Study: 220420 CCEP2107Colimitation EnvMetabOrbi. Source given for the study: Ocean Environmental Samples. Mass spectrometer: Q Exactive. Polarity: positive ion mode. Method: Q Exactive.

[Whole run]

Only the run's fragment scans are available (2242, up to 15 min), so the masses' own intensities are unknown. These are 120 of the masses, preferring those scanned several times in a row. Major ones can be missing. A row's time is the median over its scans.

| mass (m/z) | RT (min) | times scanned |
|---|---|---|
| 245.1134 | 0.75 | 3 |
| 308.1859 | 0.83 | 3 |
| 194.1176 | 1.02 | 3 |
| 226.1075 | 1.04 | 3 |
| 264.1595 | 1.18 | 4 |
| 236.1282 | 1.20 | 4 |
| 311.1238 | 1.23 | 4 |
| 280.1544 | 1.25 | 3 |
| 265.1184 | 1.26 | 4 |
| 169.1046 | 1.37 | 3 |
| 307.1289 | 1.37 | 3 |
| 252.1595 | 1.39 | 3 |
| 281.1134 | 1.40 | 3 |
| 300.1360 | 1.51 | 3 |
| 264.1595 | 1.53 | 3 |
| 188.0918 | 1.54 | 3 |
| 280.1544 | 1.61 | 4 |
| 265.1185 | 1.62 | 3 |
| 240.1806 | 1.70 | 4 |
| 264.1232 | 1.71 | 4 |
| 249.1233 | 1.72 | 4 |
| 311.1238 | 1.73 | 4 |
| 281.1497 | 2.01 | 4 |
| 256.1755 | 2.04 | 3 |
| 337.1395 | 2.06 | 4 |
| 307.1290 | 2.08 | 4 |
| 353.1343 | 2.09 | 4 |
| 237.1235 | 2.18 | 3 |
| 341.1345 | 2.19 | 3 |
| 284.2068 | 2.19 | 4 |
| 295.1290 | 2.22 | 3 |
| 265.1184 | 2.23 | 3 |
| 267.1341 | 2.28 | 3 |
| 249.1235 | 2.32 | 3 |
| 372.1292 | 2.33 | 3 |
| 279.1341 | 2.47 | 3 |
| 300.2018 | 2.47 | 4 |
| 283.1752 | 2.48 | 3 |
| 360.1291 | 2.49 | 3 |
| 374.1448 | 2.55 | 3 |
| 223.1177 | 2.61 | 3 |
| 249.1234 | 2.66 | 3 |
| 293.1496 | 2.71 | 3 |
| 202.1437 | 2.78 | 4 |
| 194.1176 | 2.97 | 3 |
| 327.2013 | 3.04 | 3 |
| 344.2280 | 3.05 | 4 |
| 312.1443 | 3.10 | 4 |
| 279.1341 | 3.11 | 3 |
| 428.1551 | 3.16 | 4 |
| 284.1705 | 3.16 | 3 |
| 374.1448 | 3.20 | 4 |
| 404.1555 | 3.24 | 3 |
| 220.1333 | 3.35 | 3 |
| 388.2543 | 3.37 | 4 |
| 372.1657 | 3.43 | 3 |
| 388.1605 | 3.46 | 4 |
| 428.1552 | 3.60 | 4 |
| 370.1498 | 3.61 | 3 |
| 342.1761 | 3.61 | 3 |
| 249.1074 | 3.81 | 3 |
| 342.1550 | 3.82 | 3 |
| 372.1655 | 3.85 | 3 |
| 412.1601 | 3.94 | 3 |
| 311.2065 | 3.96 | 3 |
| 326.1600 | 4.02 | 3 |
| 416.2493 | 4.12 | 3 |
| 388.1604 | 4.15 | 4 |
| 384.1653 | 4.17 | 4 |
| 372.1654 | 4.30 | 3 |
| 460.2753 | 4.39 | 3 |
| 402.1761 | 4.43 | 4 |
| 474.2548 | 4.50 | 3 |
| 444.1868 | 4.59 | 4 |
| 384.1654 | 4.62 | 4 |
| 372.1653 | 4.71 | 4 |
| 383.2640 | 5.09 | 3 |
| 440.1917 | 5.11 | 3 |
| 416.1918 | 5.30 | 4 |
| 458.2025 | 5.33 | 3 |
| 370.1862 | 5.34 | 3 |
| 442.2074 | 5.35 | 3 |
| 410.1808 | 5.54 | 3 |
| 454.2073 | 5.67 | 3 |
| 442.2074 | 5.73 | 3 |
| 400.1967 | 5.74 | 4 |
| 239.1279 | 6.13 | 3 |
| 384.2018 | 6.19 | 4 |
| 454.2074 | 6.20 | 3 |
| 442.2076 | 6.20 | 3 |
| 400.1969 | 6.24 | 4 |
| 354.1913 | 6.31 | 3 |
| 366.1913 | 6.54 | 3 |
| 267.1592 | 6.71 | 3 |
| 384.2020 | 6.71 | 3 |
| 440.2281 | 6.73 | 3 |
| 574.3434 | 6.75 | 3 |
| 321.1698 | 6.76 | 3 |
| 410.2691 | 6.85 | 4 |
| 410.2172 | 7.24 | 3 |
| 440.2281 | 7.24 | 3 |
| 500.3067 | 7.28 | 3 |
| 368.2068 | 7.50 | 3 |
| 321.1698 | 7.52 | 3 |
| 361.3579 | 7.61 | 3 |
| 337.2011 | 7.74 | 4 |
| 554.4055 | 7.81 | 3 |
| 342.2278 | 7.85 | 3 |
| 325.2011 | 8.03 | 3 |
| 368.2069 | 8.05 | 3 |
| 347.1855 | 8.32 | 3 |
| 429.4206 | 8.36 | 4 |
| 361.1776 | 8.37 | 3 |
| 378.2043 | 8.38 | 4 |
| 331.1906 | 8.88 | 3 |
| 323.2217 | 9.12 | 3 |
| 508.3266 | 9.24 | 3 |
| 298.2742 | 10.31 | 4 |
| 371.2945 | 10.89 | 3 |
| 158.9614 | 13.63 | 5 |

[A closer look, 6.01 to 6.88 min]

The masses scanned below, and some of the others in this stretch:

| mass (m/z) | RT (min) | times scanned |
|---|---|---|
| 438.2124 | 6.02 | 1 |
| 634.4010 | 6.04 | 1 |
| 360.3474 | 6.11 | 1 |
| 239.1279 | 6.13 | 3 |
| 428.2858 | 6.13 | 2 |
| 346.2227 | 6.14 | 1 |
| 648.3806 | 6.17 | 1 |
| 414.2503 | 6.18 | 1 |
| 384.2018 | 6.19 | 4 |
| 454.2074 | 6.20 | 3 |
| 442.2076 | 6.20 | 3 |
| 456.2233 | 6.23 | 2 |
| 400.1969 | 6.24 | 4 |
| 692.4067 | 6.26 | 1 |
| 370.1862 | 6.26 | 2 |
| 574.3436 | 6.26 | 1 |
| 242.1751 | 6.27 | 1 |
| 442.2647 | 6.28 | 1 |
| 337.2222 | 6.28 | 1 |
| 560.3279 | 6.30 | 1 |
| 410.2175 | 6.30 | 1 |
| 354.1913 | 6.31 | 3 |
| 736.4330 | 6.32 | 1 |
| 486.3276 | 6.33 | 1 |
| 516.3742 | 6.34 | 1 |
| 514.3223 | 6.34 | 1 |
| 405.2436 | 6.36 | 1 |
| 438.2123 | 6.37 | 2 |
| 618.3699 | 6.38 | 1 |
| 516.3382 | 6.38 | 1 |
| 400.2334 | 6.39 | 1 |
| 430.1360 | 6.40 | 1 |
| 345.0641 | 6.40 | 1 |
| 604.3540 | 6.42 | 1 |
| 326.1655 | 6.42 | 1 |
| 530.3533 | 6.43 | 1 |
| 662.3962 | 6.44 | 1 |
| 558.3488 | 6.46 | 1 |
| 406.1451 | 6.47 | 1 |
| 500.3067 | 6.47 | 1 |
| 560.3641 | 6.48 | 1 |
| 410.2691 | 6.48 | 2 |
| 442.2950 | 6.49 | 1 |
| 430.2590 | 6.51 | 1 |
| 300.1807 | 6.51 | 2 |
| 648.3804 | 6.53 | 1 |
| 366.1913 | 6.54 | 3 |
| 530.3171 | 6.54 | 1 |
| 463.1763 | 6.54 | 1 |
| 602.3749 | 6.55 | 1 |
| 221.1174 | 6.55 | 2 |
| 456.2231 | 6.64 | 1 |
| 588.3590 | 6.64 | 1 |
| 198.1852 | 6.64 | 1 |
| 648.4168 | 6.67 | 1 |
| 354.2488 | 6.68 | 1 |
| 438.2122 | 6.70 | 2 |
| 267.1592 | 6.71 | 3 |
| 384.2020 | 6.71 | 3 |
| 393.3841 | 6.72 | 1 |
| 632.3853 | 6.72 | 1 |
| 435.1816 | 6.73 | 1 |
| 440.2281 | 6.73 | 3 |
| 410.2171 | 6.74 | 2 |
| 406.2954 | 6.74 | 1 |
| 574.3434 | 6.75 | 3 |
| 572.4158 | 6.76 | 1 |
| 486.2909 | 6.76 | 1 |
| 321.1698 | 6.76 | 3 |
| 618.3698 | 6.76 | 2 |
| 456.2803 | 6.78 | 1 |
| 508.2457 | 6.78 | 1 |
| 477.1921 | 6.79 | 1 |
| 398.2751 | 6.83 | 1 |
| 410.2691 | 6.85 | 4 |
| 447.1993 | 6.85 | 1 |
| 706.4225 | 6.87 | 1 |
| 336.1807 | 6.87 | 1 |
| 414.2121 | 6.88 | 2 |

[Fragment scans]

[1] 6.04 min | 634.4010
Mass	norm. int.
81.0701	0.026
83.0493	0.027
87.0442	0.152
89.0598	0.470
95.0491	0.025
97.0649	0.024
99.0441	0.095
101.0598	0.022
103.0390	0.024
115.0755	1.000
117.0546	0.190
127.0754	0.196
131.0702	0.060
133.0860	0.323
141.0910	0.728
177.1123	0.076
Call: C28H60NO14+; most likely C28H56O14 as [M+NH4]+. No structure assigned. Confidence 0.92.

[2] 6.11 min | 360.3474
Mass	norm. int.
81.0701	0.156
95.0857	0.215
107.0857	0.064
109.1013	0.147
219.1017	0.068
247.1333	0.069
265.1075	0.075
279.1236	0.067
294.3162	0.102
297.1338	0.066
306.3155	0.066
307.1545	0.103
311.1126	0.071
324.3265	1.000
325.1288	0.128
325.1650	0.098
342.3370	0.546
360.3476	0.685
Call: Assigned product ions: 342.3370 C21H44NO2+, 324.3265 C21H42NO+, 95.0857 C7H11+. C21H46NO3+; most likely C21H45NO3 as [M+H]+. No structure assigned. Confidence 0.96.

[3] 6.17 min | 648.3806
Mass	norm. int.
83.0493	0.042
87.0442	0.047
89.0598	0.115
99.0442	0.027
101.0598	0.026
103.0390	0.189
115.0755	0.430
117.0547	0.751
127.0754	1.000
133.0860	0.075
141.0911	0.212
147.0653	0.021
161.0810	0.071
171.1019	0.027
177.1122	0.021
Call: Assigned ions: 127.0754 C7H11O2+, 117.0547 C5H9O3+. C28H58NO15+; most likely C28H54O15 as [M+NH4]+. No structure assigned. Confidence 0.99.

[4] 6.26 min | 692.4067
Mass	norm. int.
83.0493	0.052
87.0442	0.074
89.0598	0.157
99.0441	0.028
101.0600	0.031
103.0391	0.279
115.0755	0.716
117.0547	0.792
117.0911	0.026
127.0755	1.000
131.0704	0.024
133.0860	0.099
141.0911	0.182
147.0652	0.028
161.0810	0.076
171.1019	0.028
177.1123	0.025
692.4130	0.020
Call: Fragments with one fitting formula: 141.0911 C8H13O2+, 127.0755 C7H11O2+, 117.0547 C5H9O3+, 115.0755 C6H11O2+, 103.0391 C4H7O3+. Formula candidates: C30H62NO16+, score 0.87. Top candidate: [M+NH4]+ of C30H58O16.

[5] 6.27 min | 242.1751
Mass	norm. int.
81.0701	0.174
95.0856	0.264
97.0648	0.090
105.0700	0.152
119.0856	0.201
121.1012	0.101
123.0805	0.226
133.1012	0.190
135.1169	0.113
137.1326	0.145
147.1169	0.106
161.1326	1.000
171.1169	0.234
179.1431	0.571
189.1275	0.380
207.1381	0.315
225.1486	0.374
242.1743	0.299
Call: Ion formula C13H24NO3+; adduct and structure open. Confidence 0.99.

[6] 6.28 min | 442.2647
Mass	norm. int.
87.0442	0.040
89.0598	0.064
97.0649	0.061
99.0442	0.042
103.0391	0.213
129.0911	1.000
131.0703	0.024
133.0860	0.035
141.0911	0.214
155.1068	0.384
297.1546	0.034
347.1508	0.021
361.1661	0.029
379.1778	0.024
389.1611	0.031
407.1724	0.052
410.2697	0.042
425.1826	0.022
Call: Assigned ions: 155.1068 C9H15O2+, 141.0911 C8H13O2+, 129.0911 C7H13O2+, 103.0391 C4H7O3+, 97.0649 C6H9O+, 89.0598 C4H9O2+. C19H40NO10+; most likely C19H36O10 as [M+NH4]+. No structure assigned. Confidence 0.96.

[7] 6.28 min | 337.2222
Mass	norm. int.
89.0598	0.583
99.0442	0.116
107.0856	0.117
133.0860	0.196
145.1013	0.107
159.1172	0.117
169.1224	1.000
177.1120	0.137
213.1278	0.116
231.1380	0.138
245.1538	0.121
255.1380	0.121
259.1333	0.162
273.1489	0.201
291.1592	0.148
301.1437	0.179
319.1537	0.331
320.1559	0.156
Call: Fragment formulas: 177.1120 C8H17O4+, 169.1224 C10H17O2+, 159.1172 C12H15+, 133.0860 C6H13O3+, 107.0856 C8H11+, 89.0598 C4H9O2+. C16H33O7+; most likely C16H32O7 as [M+H]+. No structure assigned. Confidence 0.89.

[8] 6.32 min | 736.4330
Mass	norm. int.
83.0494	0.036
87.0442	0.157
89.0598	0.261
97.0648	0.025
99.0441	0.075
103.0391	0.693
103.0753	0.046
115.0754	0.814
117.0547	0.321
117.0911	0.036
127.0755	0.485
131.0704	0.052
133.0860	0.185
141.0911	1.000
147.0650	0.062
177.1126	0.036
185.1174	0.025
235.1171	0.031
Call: Fragments with one fitting formula: 141.0911 C8H13O2+, 127.0755 C7H11O2+, 117.0547 C5H9O3+, 115.0754 C6H11O2+, 103.0391 C4H7O3+. Formula candidates: C32H66NO17+, score 0.50. Top candidate: [M+NH4]+ of C32H62O17.

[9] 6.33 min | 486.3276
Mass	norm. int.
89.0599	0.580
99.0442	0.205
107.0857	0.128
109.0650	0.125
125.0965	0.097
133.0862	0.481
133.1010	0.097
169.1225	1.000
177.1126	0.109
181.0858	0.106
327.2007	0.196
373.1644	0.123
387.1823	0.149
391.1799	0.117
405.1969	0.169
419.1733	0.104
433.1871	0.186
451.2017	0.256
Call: C22H48NO10+; most likely C22H44O10 as [M+NH4]+. No structure assigned. Confidence 0.93.

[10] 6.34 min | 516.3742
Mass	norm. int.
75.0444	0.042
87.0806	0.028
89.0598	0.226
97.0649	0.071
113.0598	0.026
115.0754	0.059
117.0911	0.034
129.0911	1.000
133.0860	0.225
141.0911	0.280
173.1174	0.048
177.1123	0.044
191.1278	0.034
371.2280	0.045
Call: C24H54NO10+; most likely C24H50O10 as [M+NH4]+. No structure assigned. Confidence 0.94.

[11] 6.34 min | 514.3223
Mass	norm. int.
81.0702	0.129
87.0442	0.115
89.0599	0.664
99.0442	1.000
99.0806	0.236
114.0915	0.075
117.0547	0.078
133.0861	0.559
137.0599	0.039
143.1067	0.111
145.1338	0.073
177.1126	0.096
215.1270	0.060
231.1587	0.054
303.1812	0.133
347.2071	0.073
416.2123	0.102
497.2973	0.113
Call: Assigned ions: 99.0442 C5H7O2+, 89.0599 C4H9O2+. C23H48NO11+; most likely C23H44O11 as [M+NH4]+. No structure assigned. Confidence 0.95.

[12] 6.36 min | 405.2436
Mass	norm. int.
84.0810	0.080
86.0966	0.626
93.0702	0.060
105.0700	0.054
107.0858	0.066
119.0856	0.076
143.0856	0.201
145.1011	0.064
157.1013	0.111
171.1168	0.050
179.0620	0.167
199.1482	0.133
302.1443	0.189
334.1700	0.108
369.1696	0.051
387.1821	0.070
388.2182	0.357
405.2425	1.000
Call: Losses from the precursor: NH3 to 388.2182. Fragments with one fitting formula: 157.1013 C12H13+, 143.0856 C11H11+, 119.0856 C9H11+, 86.0966 C5H12N+, 84.0810 C5H10N+. Often a marker: 86.0966 (leucine or isoleucine immonium); isomers are possible. Formula candidates: C21H39Cl2N2O+, score 0.22.

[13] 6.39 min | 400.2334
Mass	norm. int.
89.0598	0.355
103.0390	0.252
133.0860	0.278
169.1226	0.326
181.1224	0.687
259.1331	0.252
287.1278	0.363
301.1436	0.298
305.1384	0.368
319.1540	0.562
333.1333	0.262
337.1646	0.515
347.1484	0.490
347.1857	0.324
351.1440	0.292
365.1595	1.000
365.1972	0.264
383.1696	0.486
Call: Losses from the precursor: H2O + NH3 to 365.1972. C20H34NO7+; most likely C20H30O7 as [M+NH4]+. No structure assigned. Confidence 0.89.

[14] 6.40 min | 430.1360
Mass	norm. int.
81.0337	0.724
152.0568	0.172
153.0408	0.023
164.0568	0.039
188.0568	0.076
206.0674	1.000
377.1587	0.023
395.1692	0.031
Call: Fragments with one fitting formula: 81.0337 C5H5O+. Formula candidates: C19H28NO6S2+, score 0.32.

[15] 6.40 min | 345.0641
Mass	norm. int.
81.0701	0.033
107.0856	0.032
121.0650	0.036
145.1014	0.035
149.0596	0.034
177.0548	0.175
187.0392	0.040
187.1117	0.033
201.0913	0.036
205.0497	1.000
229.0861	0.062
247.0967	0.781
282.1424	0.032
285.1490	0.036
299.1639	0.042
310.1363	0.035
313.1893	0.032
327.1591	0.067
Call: C14H17O8S+; most likely C14H16O8S as [M+H]+. No structure assigned. Confidence 0.92.

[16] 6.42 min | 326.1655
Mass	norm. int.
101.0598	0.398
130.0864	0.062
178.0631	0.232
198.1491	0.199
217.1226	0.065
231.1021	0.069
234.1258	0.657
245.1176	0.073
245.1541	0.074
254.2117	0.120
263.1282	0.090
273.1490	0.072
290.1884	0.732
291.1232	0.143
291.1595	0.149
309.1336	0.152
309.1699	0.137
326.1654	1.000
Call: Losses from the precursor: HCl to 290.1884. Fragments with one fitting formula: 101.0598 C5H9O2+.

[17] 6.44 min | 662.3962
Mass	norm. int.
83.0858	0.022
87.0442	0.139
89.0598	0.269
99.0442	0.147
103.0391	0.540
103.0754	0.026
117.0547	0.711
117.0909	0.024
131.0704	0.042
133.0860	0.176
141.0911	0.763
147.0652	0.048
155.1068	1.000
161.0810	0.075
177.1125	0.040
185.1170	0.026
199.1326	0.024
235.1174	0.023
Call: C29H60NO15+; most likely C29H56O15 as [M+NH4]+. No structure assigned. A better scan would help confirm this. Confidence 0.89.
Ranked candidates for C29H56O15 [M+NH4]+:
  COC(=O)COCCOCCOCCOCCOCCOCCOCCOCCOCCOCCOCC(=O)OC(C)(C)C, p=15%
  CC(C)(C)OC(=O)COCCOCCOCCOCCOCCOCCOCCOCCOCCOCCOCCC(=O)O, p=4%
  C=COCCOCCOCCOCCOCCOCCOCCOCCOCCOCCOCCOCCOCC(=O)OC, p=3%
  other, p=78%

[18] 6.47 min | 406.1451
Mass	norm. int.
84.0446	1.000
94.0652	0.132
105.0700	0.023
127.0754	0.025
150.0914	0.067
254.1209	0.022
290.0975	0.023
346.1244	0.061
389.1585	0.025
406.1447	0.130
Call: Fragments with one fitting formula: 150.0914 C9H12NO+, 94.0652 C6H8N+, 84.0446 C4H6NO+. Often a marker: 84.0446 (glutamate or glutamine fragment); isomers are possible. Formula candidates: C24H21FNO4+, score 0.22.

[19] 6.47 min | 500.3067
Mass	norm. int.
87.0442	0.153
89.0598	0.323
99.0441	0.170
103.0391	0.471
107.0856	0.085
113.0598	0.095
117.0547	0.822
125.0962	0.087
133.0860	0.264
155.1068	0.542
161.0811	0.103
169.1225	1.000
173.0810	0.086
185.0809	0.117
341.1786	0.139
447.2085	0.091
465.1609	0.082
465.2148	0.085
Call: C22H46NO11+; most likely C22H42O11 as [M+NH4]+. No structure assigned. Confidence 0.84.

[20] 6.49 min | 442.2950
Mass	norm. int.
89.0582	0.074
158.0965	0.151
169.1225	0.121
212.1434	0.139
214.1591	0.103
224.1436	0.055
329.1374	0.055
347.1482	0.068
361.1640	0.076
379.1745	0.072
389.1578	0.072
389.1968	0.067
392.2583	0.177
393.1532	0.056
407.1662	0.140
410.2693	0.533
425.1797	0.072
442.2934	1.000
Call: Losses from the precursor: CH4O to 410.2693. Ion formula probably C27H40NO4+. A better scan would help confirm this. Confidence 0.87.

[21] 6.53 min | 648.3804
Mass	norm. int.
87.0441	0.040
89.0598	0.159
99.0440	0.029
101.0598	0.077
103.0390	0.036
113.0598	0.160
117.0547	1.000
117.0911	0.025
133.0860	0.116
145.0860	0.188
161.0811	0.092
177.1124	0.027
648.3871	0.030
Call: Assigned ions: 145.0860 C7H13O3+, 117.0547 C5H9O3+. C28H58NO15+; most likely C28H54O15 as [M+NH4]+. No structure assigned. Confidence 0.98.
Ranked candidates for C28H54O15 [M+NH4]+:
  CCOC(=O)CCOCCOCCOCCOCCOCCOCCOCCOCCOCCOCCOCC(=O)OC, p=11%
  COC(=O)CCOCCOCCOCCOCCOCCOCCOCCOCCOCCOCCOCCC(=O)OC, p=7%
  COC(=O)COCCOCCOCCOCCOCCOCCOCCOCCOCCOCCOCCOCC1CO1 (in silico), p=6%
  CCOC(=O)CCOCCOCCOCCOCCOCCOCCOCCOCCOCCOCCOCCC(=O)O, p=4%
  other, p=72%

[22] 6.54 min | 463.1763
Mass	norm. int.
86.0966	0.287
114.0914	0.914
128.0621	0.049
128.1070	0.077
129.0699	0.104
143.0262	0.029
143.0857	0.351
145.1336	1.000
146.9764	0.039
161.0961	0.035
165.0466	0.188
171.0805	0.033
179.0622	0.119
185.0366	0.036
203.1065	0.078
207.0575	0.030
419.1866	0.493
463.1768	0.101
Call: Losses from the precursor: CO2 to 419.1866. Fragments with one fitting formula: 145.1336 C7H17N2O+, 143.0857 C11H11+, 129.0699 C10H9+, 114.0914 C6H12NO+, 86.0966 C5H12N+. Often a marker: 86.0966 (leucine or isoleucine immonium); isomers are possible.

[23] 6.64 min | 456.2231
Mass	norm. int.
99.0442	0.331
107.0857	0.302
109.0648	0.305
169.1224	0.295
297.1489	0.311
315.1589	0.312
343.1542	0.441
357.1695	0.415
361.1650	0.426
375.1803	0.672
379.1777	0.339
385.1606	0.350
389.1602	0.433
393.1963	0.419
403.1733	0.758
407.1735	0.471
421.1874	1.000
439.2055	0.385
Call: Ion formula C22H34NO9+; adduct and structure open. Confidence 1.00.

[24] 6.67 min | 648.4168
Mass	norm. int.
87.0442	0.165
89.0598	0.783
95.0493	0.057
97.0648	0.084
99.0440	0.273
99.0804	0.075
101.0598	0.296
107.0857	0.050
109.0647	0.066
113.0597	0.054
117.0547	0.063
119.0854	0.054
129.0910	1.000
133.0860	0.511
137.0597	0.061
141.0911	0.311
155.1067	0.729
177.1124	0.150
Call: Ion formula probably C29H62NO14+. Confidence 0.54.

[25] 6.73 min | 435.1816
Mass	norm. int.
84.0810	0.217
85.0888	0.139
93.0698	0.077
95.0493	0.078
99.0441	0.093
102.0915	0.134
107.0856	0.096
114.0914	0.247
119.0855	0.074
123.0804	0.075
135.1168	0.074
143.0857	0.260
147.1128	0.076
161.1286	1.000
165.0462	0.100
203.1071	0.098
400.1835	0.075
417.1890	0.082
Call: Fragments with one fitting formula: 161.1286 C7H17N2O2+, 143.0857 C11H11+, 114.0914 C6H12NO+, 102.0915 C5H12NO+, 84.0810 C5H10N+. Often a marker: 84.0810 (lysine or pipecolate immonium); isomers are possible. Formula candidates: C27H23N4O2+, score 0.57. Top candidate: [M+H]+ of C27H22N4O2.

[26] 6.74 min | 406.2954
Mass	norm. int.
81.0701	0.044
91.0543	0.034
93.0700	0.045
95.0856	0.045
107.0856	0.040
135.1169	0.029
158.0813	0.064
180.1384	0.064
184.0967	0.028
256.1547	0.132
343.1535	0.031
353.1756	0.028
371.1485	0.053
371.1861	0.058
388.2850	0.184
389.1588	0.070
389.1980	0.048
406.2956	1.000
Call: Losses from the precursor: H2O to 388.2850. Assigned product ions: 388.2850 C24H38NO3+, 256.1547 C13H22NO4+, 180.1384 C11H18NO+, 158.0813 C7H12NO3+, 95.0856 C7H11+, 93.0700 C7H9+. C24H40NO4+; most likely C24H39NO4 as [M+H]+. No structure assigned. Confidence 0.77.

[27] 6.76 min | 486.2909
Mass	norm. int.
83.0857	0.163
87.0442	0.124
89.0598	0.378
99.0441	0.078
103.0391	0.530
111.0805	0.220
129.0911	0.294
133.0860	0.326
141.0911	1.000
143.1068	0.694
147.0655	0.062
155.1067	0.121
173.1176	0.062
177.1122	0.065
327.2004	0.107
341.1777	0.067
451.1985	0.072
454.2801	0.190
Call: C21H44NO11+; most likely C21H40O11 as [M+NH4]+. No structure assigned. A better scan would help confirm this. Confidence 0.90.

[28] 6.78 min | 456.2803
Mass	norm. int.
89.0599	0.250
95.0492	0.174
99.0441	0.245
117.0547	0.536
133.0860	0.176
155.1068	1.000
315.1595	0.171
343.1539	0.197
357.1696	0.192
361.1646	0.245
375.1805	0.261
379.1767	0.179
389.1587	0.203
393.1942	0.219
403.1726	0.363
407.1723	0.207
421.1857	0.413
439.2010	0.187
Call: Assigned ions: 155.1068 C9H15O2+, 117.0547 C5H9O3+, 89.0599 C4H9O2+. C20H42NO10+; most likely C20H38O10 as [M+NH4]+. No structure assigned. Confidence 0.89.

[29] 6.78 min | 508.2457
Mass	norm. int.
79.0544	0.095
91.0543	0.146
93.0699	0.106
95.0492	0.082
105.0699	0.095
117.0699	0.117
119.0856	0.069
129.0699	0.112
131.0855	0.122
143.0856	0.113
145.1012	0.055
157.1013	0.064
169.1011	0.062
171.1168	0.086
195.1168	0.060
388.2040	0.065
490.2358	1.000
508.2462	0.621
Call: Losses from the precursor: H2O to 490.2358. Fragments with one fitting formula: 143.0856 C11H11+, 131.0855 C10H11+, 129.0699 C10H9+, 117.0699 C9H9+, 91.0543 C7H7+. Formula candidates: C26H39NO7P+, score 0.76; C31H35NNaO4+, score 0.11. Top candidate: [M+H]+ of C26H38NO7P.

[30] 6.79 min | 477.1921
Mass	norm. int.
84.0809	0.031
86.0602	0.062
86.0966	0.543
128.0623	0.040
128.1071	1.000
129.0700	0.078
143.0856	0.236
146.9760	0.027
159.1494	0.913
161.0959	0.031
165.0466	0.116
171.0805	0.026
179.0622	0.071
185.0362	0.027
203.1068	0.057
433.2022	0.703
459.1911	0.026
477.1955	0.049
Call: Losses from the precursor: CO2 to 433.2022. Fragments with one fitting formula: 159.1494 C8H19N2O+, 143.0856 C11H11+, 129.0700 C10H9+, 128.1071 C7H14NO+, 86.0966 C5H12N+. Often a marker: 86.0966 (leucine or isoleucine immonium); isomers are possible.

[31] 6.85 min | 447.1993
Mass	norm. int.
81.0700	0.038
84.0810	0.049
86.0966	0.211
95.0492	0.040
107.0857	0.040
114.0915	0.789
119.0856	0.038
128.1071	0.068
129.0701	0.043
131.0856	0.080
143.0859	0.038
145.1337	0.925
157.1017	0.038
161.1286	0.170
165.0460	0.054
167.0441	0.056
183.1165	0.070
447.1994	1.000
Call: Fragments with one fitting formula: 161.1286 C7H17N2O2+, 145.1337 C7H17N2O+, 131.0856 C10H11+, 114.0915 C6H12NO+, 86.0966 C5H12N+. Often a marker: 86.0966 (leucine or isoleucine immonium); isomers are possible. Formula candidates: C20H27N6O6+, score 0.15.

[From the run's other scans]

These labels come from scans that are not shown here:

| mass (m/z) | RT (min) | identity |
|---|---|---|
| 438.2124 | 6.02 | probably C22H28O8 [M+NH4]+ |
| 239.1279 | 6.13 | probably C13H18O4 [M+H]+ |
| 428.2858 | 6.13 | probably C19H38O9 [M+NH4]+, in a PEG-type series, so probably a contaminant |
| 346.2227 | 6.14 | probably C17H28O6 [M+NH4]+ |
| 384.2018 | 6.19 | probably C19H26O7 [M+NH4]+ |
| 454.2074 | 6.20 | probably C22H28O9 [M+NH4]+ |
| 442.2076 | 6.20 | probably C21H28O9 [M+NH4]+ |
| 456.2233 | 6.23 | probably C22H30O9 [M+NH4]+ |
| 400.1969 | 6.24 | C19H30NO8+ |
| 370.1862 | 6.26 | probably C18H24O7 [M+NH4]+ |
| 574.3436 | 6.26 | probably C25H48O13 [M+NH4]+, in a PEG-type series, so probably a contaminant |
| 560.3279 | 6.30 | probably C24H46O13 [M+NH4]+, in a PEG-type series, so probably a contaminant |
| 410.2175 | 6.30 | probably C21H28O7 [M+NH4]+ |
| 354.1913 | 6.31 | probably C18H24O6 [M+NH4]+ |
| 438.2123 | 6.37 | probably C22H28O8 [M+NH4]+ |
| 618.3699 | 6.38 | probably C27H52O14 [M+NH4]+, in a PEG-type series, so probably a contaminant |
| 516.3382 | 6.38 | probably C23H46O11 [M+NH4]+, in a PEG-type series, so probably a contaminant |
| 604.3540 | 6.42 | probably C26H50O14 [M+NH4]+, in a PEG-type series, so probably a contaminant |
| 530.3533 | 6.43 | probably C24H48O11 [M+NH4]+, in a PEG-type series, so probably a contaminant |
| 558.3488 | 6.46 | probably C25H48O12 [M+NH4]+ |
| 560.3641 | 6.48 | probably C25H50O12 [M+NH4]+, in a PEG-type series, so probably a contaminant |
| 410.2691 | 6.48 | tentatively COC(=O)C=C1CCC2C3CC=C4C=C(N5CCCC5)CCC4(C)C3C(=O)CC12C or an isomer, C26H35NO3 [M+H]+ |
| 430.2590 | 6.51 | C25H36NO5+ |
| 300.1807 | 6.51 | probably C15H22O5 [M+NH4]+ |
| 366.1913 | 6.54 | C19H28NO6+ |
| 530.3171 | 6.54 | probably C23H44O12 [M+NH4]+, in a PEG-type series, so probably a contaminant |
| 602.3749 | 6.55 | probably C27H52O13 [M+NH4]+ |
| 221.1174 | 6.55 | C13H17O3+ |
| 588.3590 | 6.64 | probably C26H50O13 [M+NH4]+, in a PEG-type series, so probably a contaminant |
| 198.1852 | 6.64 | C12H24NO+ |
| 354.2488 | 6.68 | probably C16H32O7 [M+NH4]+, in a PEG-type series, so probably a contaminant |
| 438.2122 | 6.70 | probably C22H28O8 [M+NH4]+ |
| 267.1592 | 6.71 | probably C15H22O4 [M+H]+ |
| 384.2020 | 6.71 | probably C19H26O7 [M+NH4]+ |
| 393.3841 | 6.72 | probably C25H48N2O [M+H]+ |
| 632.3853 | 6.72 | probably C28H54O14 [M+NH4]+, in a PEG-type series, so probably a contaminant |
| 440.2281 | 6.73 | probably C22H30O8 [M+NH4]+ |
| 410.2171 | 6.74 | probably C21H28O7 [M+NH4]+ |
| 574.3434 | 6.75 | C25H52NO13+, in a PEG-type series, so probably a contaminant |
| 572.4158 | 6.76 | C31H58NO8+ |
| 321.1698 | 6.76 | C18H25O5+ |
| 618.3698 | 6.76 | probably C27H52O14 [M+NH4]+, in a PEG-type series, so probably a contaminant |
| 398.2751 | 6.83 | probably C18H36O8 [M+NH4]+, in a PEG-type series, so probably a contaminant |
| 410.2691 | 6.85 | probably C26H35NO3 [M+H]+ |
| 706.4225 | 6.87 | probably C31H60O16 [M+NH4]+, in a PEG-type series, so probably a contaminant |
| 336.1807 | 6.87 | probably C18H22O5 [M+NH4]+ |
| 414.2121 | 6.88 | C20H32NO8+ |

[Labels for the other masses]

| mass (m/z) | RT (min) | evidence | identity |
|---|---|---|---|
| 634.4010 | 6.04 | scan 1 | probably C28H56O14 [M+NH4]+, in a PEG-type series, so probably a contaminant |
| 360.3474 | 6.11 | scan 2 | probably C21H45NO3 [M+H]+ |
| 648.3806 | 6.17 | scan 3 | probably C28H54O15 [M+NH4]+, in a PEG-type series, so probably a contaminant |
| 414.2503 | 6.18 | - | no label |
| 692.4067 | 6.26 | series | likely a PEG-type polymer or detergent, in a series with steps of C2H4O |
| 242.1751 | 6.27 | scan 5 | C13H24NO3+ |
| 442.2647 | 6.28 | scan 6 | probably C19H36O10 [M+NH4]+, in a PEG-type series, so probably a contaminant |
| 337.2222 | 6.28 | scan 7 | probably C16H32O7 [M+H]+ |
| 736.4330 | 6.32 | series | likely a PEG-type polymer or detergent, in a series with steps of C2H4O |
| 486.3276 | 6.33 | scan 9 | probably C22H44O10 [M+NH4]+, in a PEG-type series, so probably a contaminant |
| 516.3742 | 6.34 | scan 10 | probably C24H50O10 [M+NH4]+ |
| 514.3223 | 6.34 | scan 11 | probably C23H44O11 [M+NH4]+ |
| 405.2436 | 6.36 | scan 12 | no label |
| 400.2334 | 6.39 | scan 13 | probably C20H30O7 [M+NH4]+ |
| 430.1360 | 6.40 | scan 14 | no label |
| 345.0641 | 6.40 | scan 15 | probably C14H16O8S [M+H]+ |
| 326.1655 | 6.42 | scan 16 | no label |
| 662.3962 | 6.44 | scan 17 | probably C29H56O15 [M+NH4]+, in a PEG-type series, so probably a contaminant |
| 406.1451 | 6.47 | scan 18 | no label |
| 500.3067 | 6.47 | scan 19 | probably C22H42O11 [M+NH4]+, in a PEG-type series, so probably a contaminant |
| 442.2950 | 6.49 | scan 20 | tentatively C27H40NO4+ |
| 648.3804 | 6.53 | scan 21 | probably C28H54O15 [M+NH4]+, in a PEG-type series, so probably a contaminant |
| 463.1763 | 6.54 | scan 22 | no label |
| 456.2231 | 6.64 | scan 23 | C22H34NO9+ |
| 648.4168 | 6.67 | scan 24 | tentatively C29H62NO14+ |
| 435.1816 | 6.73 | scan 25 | no label |
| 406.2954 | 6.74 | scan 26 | probably C24H39NO4 [M+H]+ |
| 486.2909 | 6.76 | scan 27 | probably C21H40O11 [M+NH4]+, in a PEG-type series, so probably a contaminant |
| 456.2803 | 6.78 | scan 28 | probably C20H38O10 [M+NH4]+, in a PEG-type series, so probably a contaminant |
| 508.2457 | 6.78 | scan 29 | no label |
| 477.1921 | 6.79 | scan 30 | no label |
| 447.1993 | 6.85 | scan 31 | no label |